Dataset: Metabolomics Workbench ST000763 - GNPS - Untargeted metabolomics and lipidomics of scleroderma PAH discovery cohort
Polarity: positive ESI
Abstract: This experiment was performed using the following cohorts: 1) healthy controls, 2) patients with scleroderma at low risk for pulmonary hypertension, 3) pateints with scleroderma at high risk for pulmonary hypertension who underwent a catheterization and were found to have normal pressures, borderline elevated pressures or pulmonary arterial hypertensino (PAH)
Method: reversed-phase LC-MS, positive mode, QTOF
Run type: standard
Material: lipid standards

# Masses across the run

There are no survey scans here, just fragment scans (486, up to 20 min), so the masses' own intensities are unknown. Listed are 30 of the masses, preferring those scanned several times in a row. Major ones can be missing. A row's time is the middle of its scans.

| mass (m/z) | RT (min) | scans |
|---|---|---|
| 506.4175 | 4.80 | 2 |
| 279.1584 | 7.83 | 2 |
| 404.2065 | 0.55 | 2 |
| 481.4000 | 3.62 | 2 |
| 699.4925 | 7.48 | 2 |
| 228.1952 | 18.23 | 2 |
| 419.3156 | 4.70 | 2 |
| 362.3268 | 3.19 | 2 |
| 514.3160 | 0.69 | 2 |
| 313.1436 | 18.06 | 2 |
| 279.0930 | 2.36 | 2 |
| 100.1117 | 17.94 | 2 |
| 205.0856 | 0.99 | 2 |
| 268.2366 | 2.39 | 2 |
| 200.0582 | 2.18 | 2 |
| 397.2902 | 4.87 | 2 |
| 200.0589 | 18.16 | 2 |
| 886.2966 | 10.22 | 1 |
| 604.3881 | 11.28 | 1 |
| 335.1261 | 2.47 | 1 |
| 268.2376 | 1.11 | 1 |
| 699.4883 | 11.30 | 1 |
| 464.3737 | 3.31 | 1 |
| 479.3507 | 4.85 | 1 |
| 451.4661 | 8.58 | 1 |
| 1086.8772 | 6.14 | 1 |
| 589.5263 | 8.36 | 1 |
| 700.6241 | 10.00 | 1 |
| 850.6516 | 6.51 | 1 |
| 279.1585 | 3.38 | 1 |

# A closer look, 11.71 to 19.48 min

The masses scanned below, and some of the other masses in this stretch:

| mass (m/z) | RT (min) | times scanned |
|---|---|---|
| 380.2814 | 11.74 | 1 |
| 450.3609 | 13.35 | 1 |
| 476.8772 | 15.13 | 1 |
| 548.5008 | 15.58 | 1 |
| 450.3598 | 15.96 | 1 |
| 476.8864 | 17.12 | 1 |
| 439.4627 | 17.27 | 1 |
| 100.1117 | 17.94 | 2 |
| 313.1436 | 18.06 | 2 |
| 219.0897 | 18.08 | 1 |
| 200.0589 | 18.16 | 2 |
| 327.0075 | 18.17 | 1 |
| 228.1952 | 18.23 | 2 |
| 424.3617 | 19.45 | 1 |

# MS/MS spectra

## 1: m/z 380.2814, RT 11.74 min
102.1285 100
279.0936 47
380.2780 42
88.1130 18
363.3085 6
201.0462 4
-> Small ions: 102.1285 C6H16N+, 88.1130 C5H14N+.

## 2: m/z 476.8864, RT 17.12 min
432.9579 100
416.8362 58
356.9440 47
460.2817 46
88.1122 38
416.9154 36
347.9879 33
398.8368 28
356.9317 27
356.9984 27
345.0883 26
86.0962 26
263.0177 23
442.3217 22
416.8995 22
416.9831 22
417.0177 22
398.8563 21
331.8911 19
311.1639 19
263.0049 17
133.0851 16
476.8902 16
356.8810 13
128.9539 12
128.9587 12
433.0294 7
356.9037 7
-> Small ions: 88.1122 C5H14N+, 86.0962 C5H12N+.

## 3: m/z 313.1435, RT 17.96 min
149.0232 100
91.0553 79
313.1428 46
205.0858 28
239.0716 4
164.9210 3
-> [M+H]+ of C19H20O4; probably Benzyl butyl phthalate, CCCCOC(=O)c1ccccc1C(=O)OCc1ccccc1 or a near isomer. Likely class: Benzene and substituted derivatives.
Candidates for C19H20O4 [M+H]+, with the chance of each: Benzyl butyl phthalate, CCCCOC(=O)c1ccccc1C(=O)OCc1ccccc1, p=0.45; not listed, p=0.55
Peak assignments: 91.0553 = C7H7+; 149.0232 = C8H5O3+; 205.0858 = C12H13O3+; 239.0716 = C15H11O3+; 313.1428 = precursor

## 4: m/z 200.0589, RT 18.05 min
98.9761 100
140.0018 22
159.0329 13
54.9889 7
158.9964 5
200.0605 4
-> Reads as calcium adduct ion (CaC7H14NO3+).

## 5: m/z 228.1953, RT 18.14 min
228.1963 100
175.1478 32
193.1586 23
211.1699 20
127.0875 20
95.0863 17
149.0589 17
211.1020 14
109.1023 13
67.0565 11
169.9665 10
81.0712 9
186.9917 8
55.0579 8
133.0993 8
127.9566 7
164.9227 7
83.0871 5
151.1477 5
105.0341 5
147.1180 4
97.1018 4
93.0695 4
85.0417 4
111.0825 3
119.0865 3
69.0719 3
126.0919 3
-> Ion formula C13H26NO2+; adduct and structure open.

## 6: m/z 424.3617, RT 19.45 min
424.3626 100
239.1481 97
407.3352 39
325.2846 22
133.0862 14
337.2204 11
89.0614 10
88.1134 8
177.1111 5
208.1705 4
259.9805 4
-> [M+NH4]+ of C22H46O6; probably Laureth-5, CCCCCCCCCCCCOCCOCCOCCOCCOCCO or a near isomer. Likely class: Organooxygen compounds.
Peak assignments: 208.1705 = C13H22NO+; 239.1481 = C10H23O6+; 407.3352 = C22H47O6+; 424.3626 = precursor

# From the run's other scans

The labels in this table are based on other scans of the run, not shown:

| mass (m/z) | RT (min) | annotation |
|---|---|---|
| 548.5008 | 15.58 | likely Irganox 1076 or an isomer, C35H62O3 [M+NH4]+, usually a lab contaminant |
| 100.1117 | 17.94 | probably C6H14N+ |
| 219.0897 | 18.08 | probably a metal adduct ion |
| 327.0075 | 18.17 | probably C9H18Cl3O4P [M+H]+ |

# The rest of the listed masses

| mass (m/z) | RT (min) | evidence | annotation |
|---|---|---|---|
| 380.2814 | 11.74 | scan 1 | no label |
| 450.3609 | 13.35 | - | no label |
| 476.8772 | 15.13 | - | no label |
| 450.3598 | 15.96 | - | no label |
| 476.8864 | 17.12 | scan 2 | no label |
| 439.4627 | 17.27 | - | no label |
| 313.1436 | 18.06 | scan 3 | likely Benzyl butyl phthalate or an isomer, C19H20O4 [M+H]+, usually a lab contaminant |
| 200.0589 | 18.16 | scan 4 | probably a calcium adduct ion |
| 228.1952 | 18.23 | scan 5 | probably C13H26NO2+ |
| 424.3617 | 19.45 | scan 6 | likely Laureth-5 or an isomer, C22H46O6 [M+NH4]+, usually a lab contaminant |